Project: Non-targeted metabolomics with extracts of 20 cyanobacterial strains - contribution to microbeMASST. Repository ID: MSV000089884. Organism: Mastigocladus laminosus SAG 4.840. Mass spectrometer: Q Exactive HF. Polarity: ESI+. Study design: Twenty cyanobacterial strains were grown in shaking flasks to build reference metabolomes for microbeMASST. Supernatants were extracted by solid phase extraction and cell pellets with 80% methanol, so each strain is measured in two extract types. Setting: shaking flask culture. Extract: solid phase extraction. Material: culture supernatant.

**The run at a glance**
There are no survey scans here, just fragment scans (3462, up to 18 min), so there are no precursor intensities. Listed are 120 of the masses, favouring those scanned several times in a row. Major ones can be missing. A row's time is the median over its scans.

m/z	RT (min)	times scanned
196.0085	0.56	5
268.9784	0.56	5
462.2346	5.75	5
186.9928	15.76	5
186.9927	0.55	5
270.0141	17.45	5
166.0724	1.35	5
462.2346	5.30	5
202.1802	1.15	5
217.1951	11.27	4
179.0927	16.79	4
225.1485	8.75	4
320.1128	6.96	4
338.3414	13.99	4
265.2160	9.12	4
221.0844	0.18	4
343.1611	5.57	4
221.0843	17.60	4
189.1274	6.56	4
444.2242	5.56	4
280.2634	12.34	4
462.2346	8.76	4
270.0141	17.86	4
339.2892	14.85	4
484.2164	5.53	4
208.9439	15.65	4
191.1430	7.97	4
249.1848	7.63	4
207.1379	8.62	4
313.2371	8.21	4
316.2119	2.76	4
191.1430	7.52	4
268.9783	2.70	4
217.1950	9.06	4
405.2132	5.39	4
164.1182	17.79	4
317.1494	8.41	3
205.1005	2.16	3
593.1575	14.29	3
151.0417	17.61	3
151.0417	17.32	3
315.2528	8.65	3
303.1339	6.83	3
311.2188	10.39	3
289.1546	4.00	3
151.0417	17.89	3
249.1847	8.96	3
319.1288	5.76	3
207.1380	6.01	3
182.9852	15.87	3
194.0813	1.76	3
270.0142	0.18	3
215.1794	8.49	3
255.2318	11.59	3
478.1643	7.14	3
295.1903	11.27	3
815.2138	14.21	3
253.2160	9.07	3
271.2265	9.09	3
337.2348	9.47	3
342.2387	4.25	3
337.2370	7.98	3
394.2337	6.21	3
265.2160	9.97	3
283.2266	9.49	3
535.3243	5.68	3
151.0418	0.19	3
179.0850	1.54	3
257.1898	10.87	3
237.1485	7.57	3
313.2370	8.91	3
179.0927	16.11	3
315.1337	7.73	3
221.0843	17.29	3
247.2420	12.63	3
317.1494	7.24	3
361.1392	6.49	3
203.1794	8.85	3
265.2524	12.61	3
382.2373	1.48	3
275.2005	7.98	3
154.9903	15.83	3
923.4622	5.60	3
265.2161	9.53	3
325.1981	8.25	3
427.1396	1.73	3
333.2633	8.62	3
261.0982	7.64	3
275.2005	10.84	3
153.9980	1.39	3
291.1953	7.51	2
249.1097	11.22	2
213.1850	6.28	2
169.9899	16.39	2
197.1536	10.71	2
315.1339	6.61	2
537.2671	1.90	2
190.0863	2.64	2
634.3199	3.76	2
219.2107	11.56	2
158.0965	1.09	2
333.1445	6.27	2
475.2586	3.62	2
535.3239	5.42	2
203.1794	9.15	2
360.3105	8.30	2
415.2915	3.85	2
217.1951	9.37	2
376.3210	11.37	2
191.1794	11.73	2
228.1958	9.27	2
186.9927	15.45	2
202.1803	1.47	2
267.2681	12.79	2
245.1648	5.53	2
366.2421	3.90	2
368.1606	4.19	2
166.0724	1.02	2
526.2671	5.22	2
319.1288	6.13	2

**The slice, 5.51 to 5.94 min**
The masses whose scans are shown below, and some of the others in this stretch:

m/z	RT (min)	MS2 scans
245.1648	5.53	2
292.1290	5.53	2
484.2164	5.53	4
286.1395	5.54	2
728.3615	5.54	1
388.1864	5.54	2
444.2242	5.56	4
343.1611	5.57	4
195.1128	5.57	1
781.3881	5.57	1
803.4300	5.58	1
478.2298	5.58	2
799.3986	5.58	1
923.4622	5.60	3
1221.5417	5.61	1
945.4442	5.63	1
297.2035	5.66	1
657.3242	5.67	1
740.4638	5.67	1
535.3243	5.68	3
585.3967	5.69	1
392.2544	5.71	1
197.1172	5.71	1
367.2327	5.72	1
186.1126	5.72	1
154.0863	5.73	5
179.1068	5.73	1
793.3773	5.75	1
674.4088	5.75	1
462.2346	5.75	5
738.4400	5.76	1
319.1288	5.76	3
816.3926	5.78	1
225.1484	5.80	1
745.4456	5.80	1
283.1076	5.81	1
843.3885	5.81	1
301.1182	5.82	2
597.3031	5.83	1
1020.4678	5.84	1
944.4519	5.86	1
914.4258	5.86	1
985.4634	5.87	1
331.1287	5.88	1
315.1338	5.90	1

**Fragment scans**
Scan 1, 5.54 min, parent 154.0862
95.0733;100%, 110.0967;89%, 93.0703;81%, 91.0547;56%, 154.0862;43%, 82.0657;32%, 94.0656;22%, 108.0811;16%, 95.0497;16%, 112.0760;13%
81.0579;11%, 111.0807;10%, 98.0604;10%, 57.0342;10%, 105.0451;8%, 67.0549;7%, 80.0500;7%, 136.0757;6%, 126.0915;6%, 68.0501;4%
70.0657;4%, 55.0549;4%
Ion formula C8H12NO2+; adduct and structure open.
Peaks:
  154.0862 C8H12NO2+ precursor
  136.0757 C8H10NO+ loss of H2O
  126.0915 C7H12NO+ loss of CO
  112.0760 C6H10NO+ loss of C2H2O
  111.0807 C7H11O+ loss of HNCO
  110.0967 C7H12N+ loss of CO2
  108.0811 C7H10N+ loss of CH2O2
  98.0604 C5H8NO+ loss of C3H4O
  95.0497 C6H7O+ loss of C2H5NO
  94.0656 C6H8N+ loss of C2H4O2
  93.0703 C7H9+ loss of CH3NO2
  91.0547 C7H7+ loss of CH5NO2
  82.0657 C5H8N+ loss of C3H4O2
  80.0500 C5H6N+ loss of C3H6O2
  70.0657 C4H8N+ loss of C4H4O2
  68.0501 C4H6N+ loss of C4H6O2
  67.0549 C5H7+ loss of C3H5NO2
  57.0342 C3H5O+ loss of C5H7NO
  55.0549 C4H7+ loss of C4H5NO2

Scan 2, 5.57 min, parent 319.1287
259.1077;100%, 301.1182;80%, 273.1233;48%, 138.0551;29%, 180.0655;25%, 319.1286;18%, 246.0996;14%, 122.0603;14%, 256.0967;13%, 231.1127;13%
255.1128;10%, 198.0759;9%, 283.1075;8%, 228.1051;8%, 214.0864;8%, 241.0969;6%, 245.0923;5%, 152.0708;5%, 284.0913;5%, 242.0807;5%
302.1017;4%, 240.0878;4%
C16H19N2O5+; most likely C16H18N2O5 as [M+H]+. No structure assigned.
Peaks:
  319.1286 C16H19N2O5+ precursor
  301.1182 C16H17N2O4+ loss of H2O
  283.1075 C16H15N2O3+ loss of 2 H2O
  273.1233 C15H17N2O3+ loss of CH2O2
  259.1077 C14H15N2O3+ loss of C2H4O2
  256.0967 C15H14NO3+ loss of CH5NO2
  255.1128 C15H15N2O2+ loss of CH2O2 + H2O
  246.0996 C13H14N2O3+•
  245.0923 C13H13N2O3+ loss of C3H6O2
  241.0969 C14H13N2O2+ loss of C2H6O3
  240.0878 C11H14NO5+ loss of C5H5N
  231.1127 C13H15N2O2+ loss of C3H4O3
  214.0864 C13H12NO2+ loss of C3H7NO3
  198.0759 C9H12NO4+ loss of C7H7NO
  180.0655 C9H10NO3+ loss of C7H9NO2
  152.0708 C8H10NO2+ loss of C8H9NO3
  138.0551 C7H8NO2+ loss of C9H11NO3
  122.0603 C7H8NO+ loss of C9H11NO4

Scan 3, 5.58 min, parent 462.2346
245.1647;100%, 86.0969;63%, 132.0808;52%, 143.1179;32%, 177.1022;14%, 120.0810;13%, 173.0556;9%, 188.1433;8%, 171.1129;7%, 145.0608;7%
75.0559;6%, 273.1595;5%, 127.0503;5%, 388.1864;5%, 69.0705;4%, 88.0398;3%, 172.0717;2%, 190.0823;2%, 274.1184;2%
Best ion formula, uncertain: C22H32N5O6+.
Peaks:
  273.1595 C16H21N2O2+ loss of C6H11N3O4
  245.1647 C15H21N2O+
  188.1433 C13H18N+
  177.1022 C10H13N2O+
  173.0556 C6H9N2O4+
  171.1129 C8H15N2O2+
  145.0608 C5H9N2O3+
  143.1179 C7H15N2O+
  132.0808 C9H10N+
  127.0503 C5H7N2O2+
  120.0810 C8H10N+
  86.0969 C5H12N+
  75.0559 C2H7N2O+

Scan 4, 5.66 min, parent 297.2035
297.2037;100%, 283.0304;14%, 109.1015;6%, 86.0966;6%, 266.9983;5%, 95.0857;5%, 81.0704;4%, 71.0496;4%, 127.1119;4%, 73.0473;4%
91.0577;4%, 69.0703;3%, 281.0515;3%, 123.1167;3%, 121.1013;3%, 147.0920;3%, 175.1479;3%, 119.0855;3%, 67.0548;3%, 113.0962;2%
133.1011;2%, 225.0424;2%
Small ions: 147.0920 C9H11N2+, 127.1119 C8H15O+, 113.0962 C7H13O+, 95.0857 C7H11+, 86.0966 C5H12N+, 81.0704 C6H9+, 71.0496 C4H7O+, 69.0703 C5H9+, 67.0548 C5H7+. Often a marker: 86.0966 (leucine or isoleucine immonium); isomers are possible.

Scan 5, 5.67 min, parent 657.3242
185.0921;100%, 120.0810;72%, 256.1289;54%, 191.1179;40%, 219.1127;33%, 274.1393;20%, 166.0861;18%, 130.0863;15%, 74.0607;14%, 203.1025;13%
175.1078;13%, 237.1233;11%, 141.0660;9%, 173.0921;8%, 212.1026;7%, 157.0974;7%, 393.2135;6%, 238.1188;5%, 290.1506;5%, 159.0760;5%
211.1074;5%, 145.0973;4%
Small ions: 173.0921 C7H13N2O3+, 157.0974 C7H13N2O2+, 141.0660 C6H9N2O2+, 130.0863 C6H12NO2+, 120.0810 C8H10N+, 74.0607 C3H8NO+. Often a marker: 120.0810 (phenylalanine immonium); isomers are possible.

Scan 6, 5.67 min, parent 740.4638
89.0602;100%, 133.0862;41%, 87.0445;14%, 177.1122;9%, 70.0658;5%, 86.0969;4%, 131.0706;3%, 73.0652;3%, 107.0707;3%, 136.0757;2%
Likely HO-PEG16-OH, OCCOCCOCCOCCOCCOCCOCCOCCOCCOCCOCCOCCOCCOCCOCCOCCO (C32H66O17, [M+NH4]+).
Peaks:
  177.1122 C8H17O4+ (piece *CCOCCOCCOCCO)
  133.0862 C6H13O3+ (piece *CCOCCOCCO)
  89.0602 C4H9O2+ (piece *CCOCCO)
  87.0445 C4H7O2+
Structure candidates for C32H66O17 [M+NH4]+, most likely first:
  HO-PEG16-OH, OCCOCCOCCOCCOCCOCCOCCOCCOCCOCCOCCOCCOCCOCCOCCOCCO: 83%
  not listed: 17%

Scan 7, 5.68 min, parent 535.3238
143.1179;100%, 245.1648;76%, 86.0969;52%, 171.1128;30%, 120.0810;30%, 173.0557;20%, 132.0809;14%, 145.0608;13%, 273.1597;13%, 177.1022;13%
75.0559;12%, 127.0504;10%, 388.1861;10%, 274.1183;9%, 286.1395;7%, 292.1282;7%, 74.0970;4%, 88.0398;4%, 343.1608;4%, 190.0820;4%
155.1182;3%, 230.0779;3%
Small ions: 173.0557 C6H9N2O4+, 171.1128 C8H15N2O2+, 145.0608 C5H9N2O3+, 143.1179 C7H15N2O+, 132.0809 C9H10N+, 127.0504 C5H7N2O2+, 120.0810 C8H10N+, 86.0969 C5H12N+, 75.0559 C2H7N2O+. Often a marker: 120.0810 (phenylalanine immonium), 86.0969 (leucine or isoleucine immonium); isomers are possible. Tentative formulas, best first: C26H43N6O6+, score 0.14.

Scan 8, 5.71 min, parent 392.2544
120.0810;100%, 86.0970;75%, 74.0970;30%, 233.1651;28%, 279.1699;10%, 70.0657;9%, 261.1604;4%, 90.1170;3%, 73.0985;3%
[M+H]+ of C21H33N3O4; a weak lead is Phe-Leu-Leu, CC(C)CC(NC(=O)C(CC(C)C)NC(=O)C(N)Cc1ccccc1)C(=O)O or something close to it. Class: Polypeptides.
Peaks:
  233.1651 C14H21N2O+ loss of C7H13NO3
  120.0810 C8H10N+
  86.0970 C5H12N+
  74.0970 C4H12N+
  70.0657 C4H8N+

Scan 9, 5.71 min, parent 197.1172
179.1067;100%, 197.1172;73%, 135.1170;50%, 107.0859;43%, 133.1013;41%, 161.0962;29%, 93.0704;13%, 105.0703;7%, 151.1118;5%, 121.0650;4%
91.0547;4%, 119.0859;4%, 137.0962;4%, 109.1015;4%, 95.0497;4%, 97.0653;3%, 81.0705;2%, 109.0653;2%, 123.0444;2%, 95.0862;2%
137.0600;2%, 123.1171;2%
[M+H]+, C11H16O3, CC1(C)CC(O)CC2(C)OC(=O)C=C12, Loliolide [level 2]. Compound class: Benzofurans.
Peaks:
  197.1172 C11H17O3+ precursor
  179.1067 C11H15O2+ loss of H2O
  161.0962 C11H13O+ loss of 2 H2O
  151.1118 C10H15O+ loss of CH2O2
  137.0962 C9H13O+ loss of C2H4O2
  137.0600 C8H9O2+ loss of C3H8O
  135.1170 C10H15+ loss of CH2O3
  133.1013 C10H13+ loss of CH2O2 + H2O
  123.1171 C9H15+ loss of C2H2O3
  123.0444 C7H7O2+ loss of C4H10O
  121.0650 C8H9O+ loss of C3H8O2
  119.0859 C9H11+ loss of C2H6O3
  109.1015 C8H13+ loss of C3H4O3
  109.0653 C7H9O+ loss of C4H8O2
  107.0859 C8H11+ loss of C3H6O3
  105.0703 C8H9+ loss of C3H8O3
  95.0862 C7H11+ loss of C4H6O3
  95.0497 C6H7O+ loss of C5H10O2
  93.0704 C7H9+ loss of C4H8O3
  91.0547 C7H7+ loss of C4H10O3
  81.0705 C6H9+ loss of C5H8O3

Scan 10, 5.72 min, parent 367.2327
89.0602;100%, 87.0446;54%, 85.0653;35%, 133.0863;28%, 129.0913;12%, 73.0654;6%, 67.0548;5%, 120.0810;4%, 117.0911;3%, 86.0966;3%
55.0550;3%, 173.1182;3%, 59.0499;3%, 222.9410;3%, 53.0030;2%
C17H35O8+; most likely C17H34O8 as [M+H]+. No structure assigned. Class: Organooxygen compounds.
Peaks:
  133.0863 C6H13O3+
  129.0913 C7H13O2+
  89.0602 C4H9O2+
  87.0446 C4H7O2+
  85.0653 C5H9O+
  73.0654 C4H9O+
  67.0548 C5H7+
Structure candidates for C17H34O8 [M+H]+, most likely first:
  C=CCOCCOCCOCCOCCOCCOCCOCCO: 20%
  C=C(C)OCCOCCOCCOCCOCCOCCOCCO: 10%
  not listed: 70%

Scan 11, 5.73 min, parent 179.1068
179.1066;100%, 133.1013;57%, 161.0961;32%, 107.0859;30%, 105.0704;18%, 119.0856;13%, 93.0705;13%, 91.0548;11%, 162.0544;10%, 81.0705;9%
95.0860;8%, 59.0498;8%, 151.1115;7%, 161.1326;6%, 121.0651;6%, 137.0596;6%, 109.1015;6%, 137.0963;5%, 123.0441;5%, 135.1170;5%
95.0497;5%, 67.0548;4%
Elutes with scan 9, and the two masses fit one molecule, C11H16O3, as [M+H]+ there and [M+H-H2O]+ here. So this ion is probably C11H15O2+.
Peaks:
  179.1066 C11H15O2+ precursor
  161.0961 C11H13O+ loss of H2O
  151.1115 C10H15O+ loss of CO
  137.0963 C9H13O+ loss of C2H2O
  137.0596 C8H9O2+ loss of C3H6
  135.1170 C10H15+ loss of CO2
  133.1013 C10H13+ loss of CH2O2
  123.0441 C7H7O2+ loss of C4H8
  121.0651 C8H9O+ loss of C3H6O
  119.0856 C9H11+ loss of C2H4O2
  109.1015 C8H13+ loss of C3H2O2
  107.0859 C8H11+ loss of C3H4O2
  105.0704 C8H9+ loss of C3H6O2
  95.0860 C7H11+ loss of C4H4O2
  95.0497 C6H7O+ loss of C5H8O
  93.0705 C7H9+ loss of C4H6O2
  91.0548 C7H7+ loss of C4H8O2
  81.0705 C6H9+ loss of C5H6O2
  67.0548 C5H7+ loss of C6H8O2
  59.0498 C3H7O+ loss of C8H8O

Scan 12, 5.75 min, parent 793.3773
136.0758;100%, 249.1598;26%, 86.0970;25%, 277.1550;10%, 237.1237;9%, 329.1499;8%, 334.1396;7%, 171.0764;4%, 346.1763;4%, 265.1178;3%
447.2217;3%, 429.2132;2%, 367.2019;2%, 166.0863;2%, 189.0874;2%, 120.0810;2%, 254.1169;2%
Small ions: 136.0758 C8H10NO+, 86.0970 C5H12N+. Often a marker: 136.0758 (tyrosine immonium), 86.0970 (leucine or isoleucine immonium); isomers are possible.

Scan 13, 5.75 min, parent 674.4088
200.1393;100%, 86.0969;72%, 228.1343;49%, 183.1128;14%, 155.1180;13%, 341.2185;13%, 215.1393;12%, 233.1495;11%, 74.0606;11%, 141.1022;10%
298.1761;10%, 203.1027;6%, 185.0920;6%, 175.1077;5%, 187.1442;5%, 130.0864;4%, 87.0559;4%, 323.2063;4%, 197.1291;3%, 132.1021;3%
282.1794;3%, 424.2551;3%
Small ions: 155.1180 C8H15N2O+, 141.1022 C7H13N2O+, 86.0969 C5H12N+, 74.0606 C3H8NO+. Often a marker: 86.0969 (leucine or isoleucine immonium); isomers are possible.

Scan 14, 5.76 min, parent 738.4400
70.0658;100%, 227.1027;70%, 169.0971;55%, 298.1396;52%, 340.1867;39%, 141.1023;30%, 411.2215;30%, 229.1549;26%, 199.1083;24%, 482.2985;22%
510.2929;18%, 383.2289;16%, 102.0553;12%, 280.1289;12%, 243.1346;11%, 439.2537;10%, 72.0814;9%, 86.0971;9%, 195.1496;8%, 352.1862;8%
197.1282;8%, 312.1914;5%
Small ions: 169.0971 C8H13N2O2+, 141.1023 C7H13N2O+, 102.0553 C4H8NO2+, 86.0971 C5H12N+, 72.0814 C4H10N+, 70.0658 C4H8N+. Often a marker: 70.0658 (proline immonium); isomers are possible.

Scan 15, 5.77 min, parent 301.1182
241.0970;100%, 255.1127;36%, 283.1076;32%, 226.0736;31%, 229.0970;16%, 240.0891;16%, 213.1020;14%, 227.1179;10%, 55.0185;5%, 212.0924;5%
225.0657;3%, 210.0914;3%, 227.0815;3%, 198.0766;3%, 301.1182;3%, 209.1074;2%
This mass peaks at the same time as that of scan 2, and together they fit one molecule, C16H18N2O5, as [M+H]+ there and [M+H-H2O]+ here. So this ion is probably C16H17N2O4+.
Peaks:
  301.1182 C16H17N2O4+ precursor
  283.1076 C16H15N2O3+ loss of H2O
  255.1127 C15H15N2O2+ loss of CH2O2
  241.0970 C14H13N2O2+ loss of C2H4O2
  240.0891 C14H12N2O2+•
  229.0970 C13H13N2O2+ loss of C3H4O2
  227.1179 C14H15N2O+ loss of C2H2O3
  226.0736 C13H10N2O2+•
  213.1020 C13H13N2O+ loss of C3H4O3
  212.0924 C10H14NO4+ loss of C6H3N
  55.0185 C3H3O+
Structure candidates for C16H16N2O4 [M+H]+, most likely first:
  C=CC1=C(C)C(=CC2=NC(=O)C(CCC(=O)O)=C2C)NC1=O: 14%
  not listed: 86%

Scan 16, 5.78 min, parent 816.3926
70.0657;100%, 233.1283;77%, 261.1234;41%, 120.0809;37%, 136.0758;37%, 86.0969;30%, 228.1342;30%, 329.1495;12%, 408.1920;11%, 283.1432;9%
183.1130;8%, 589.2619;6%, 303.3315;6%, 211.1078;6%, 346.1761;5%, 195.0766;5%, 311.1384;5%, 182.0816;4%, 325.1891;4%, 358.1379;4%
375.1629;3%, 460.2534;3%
Best ion formula, uncertain: C42H54N7O10+.
Peaks:
  589.2619 C27H37N6O9+
  408.1920 C23H26N3O4+
  346.1761 C18H24N3O4+
  261.1234 C14H17N2O3+
  233.1283 C13H17N2O2+
  228.1342 C10H18N3O3+
  211.1078 C10H15N2O3+
  195.0766 C9H11N2O3+
  183.1130 C9H15N2O2+
  182.0816 C9H12NO3+
  136.0758 C8H10NO+
  120.0809 C8H10N+
  86.0969 C5H12N+
  70.0657 C4H8N+

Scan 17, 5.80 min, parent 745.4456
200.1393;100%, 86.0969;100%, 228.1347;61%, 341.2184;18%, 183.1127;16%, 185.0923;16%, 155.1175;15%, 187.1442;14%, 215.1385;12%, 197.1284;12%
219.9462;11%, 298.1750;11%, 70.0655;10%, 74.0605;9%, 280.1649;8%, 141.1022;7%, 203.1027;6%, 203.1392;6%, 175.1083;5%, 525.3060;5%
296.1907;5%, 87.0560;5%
Small ions: 141.1022 C7H13N2O+, 86.0969 C5H12N+, 74.0605 C3H8NO+, 70.0655 C4H8N+. Often a marker: 86.0969 (leucine or isoleucine immonium); isomers are possible.

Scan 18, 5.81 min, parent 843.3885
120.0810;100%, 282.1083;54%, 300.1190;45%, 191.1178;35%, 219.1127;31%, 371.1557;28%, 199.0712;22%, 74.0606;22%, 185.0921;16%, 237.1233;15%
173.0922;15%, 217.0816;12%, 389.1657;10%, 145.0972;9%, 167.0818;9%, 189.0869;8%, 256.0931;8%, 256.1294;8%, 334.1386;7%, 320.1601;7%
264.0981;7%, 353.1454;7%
Small ions: 173.0922 C7H13N2O3+, 167.0818 C8H11N2O2+, 145.0972 C6H13N2O2+, 120.0810 C8H10N+, 74.0606 C3H8NO+. Often a marker: 120.0810 (phenylalanine immonium); isomers are possible.

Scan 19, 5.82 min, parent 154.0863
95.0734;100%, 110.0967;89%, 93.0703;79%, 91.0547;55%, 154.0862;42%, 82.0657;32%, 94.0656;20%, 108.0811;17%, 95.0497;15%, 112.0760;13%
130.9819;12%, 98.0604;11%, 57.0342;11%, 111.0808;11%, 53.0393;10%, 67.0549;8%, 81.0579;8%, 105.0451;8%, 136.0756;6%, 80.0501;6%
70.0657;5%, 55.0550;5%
Ion formula C8H12NO2+; adduct and structure open.
Peaks:
  154.0862 C8H12NO2+ precursor
  136.0756 C8H10NO+ loss of H2O
  112.0760 C6H10NO+ loss of C2H2O
  111.0808 C7H11O+ loss of HNCO
  110.0967 C7H12N+ loss of CO2
  108.0811 C7H10N+ loss of CH2O2
  98.0604 C5H8NO+ loss of C3H4O
  95.0497 C6H7O+ loss of C2H5NO
  94.0656 C6H8N+ loss of C2H4O2
  93.0703 C7H9+ loss of CH3NO2
  91.0547 C7H7+ loss of CH5NO2
  82.0657 C5H8N+ loss of C3H4O2
  80.0501 C5H6N+ loss of C3H6O2
  70.0657 C4H8N+ loss of C4H4O2
  67.0549 C5H7+ loss of C3H5NO2
  57.0342 C3H5O+ loss of C5H7NO
  55.0550 C4H7+ loss of C4H5NO2
  53.0393 C4H5+ loss of C4H7NO2

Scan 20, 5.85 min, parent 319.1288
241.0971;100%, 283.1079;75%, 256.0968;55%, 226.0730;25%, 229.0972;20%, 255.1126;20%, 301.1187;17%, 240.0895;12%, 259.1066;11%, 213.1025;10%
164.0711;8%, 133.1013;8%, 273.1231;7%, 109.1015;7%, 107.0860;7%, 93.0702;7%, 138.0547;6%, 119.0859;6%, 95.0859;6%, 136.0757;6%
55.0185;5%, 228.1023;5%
C16H19N2O5+; most likely C16H18N2O5 as [M+H]+. No structure assigned.
Peaks:
  301.1187 C16H17N2O4+ loss of H2O
  283.1079 C16H15N2O3+ loss of 2 H2O
  273.1231 C15H17N2O3+ loss of CH2O2
  256.0968 C15H14NO3+ loss of CH5NO2
  255.1126 C15H15N2O2+ loss of CH2O2 + H2O
  241.0971 C14H13N2O2+ loss of C2H6O3
  240.0895 C14H12N2O2+•
  229.0972 C13H13N2O2+ loss of C3H6O3
  228.1023 C14H14NO2+ loss of C2H5NO3
  213.1025 C13H13N2O+ loss of C3H6O4
  164.0711 C9H10NO2+ loss of C7H9NO3
  138.0547 C7H8NO2+ loss of C9H11NO3
  136.0757 C8H10NO+ loss of C8H9NO4
  133.1013 C10H13+ loss of C6H6N2O5
  119.0859 C9H11+
  109.1015 C8H13+
  107.0860 C8H11+
  95.0859 C7H11+
  93.0702 C7H9+
  55.0185 C3H3O+
Structure candidates for C16H18N2O5 [M+H]+, most likely first:
  C=CC1=C(C)C(=O)NC1(O)C=C1NC(=O)C(CCC(=O)O)=C1C: 19%
  C=CC1=C(C)C(=O)NC1=CC1(O)NC(=O)C(CCC(=O)O)=C1C: 8%
  C=CC1=C(C)C(O)(C=C2NC(=O)C(CCC(=O)O)=C2C)NC1=O: 6%
  not listed: 67%

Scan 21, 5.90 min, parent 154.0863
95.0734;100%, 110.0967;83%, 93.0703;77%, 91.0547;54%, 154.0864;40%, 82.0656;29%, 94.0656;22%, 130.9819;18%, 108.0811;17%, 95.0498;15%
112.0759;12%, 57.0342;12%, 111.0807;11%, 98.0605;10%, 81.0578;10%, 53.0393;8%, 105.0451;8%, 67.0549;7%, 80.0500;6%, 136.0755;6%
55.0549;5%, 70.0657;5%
Ion formula C8H12NO2+; adduct and structure open.
Peaks:
  154.0864 C8H12NO2+ precursor
  136.0755 C8H10NO+ loss of H2O
  112.0759 C6H10NO+ loss of C2H2O
  111.0807 C7H11O+ loss of HNCO
  110.0967 C7H12N+ loss of CO2
  108.0811 C7H10N+ loss of CH2O2
  98.0605 C5H8NO+ loss of C3H4O
  95.0498 C6H7O+ loss of C2H5NO
  94.0656 C6H8N+ loss of C2H4O2
  93.0703 C7H9+ loss of CH3NO2
  91.0547 C7H7+ loss of CH5NO2
  82.0656 C5H8N+ loss of C3H4O2
  80.0500 C5H6N+ loss of C3H6O2
  70.0657 C4H8N+ loss of C4H4O2
  67.0549 C5H7+ loss of C3H5NO2
  57.0342 C3H5O+ loss of C5H7NO
  55.0549 C4H7+ loss of C4H5NO2
  53.0393 C4H5+ loss of C4H7NO2

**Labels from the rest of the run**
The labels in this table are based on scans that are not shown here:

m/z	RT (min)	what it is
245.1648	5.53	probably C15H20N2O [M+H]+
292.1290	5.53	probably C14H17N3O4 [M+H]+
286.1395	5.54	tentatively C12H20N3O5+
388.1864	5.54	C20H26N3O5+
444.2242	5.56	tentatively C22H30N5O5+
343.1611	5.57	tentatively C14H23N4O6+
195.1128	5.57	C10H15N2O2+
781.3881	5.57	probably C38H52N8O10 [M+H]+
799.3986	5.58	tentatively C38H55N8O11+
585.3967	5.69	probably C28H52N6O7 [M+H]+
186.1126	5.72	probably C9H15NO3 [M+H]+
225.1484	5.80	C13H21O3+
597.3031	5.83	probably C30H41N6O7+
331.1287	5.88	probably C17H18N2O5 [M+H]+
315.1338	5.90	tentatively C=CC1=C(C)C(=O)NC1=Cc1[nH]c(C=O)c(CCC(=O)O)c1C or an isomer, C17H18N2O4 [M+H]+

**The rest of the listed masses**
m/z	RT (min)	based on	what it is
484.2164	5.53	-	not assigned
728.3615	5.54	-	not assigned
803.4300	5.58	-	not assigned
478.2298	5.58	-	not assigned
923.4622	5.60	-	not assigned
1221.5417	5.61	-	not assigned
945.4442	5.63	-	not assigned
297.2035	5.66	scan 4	not assigned
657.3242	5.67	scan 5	not assigned
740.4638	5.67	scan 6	likely HO-PEG16-OH, C32H66O17 [M+NH4]+, usually a lab contaminant
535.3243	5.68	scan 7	not assigned
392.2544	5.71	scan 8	tentatively Phe-Leu-Leu or an isomer, C21H33N3O4 [M+H]+
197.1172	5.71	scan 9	putatively Loliolide, C11H16O3 [M+H]+
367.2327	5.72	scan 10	probably C17H34O8 [M+H]+
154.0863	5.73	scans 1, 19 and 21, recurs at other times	C8H12NO2+ (perhaps background, or a peak's tail)
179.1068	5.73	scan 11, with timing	probably [M+H-H2O]+ of the molecule that gives 197.1172 (putatively Loliolide)
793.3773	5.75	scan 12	not assigned
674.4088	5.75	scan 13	not assigned
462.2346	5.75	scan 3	tentatively C22H32N5O6+
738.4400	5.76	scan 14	not assigned
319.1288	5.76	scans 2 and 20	probably C16H18N2O5 [M+H]+
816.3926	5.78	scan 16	tentatively C42H54N7O10+
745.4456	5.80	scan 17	not assigned
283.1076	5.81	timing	probably [M+H-2H2O]+ of the molecule that gives 319.1288 (C16H18N2O5)
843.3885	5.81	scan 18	not assigned
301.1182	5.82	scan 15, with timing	probably [M+H-H2O]+ of the molecule that gives 319.1288 (C16H18N2O5)
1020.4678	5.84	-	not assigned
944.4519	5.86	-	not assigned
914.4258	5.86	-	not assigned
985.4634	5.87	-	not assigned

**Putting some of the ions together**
- At 5.71 min, 2 masses probably come from one molecule, putatively Loliolide (C11H16O3): 197.1172 [M+H]+ and 179.1068 [M+H-H2O]+.
- At 5.76 min, 3 masses probably come from one molecule, C16H18N2O5: 319.1288 [M+H]+, 301.1182 [M+H-H2O]+ and 283.1076 [M+H-2H2O]+.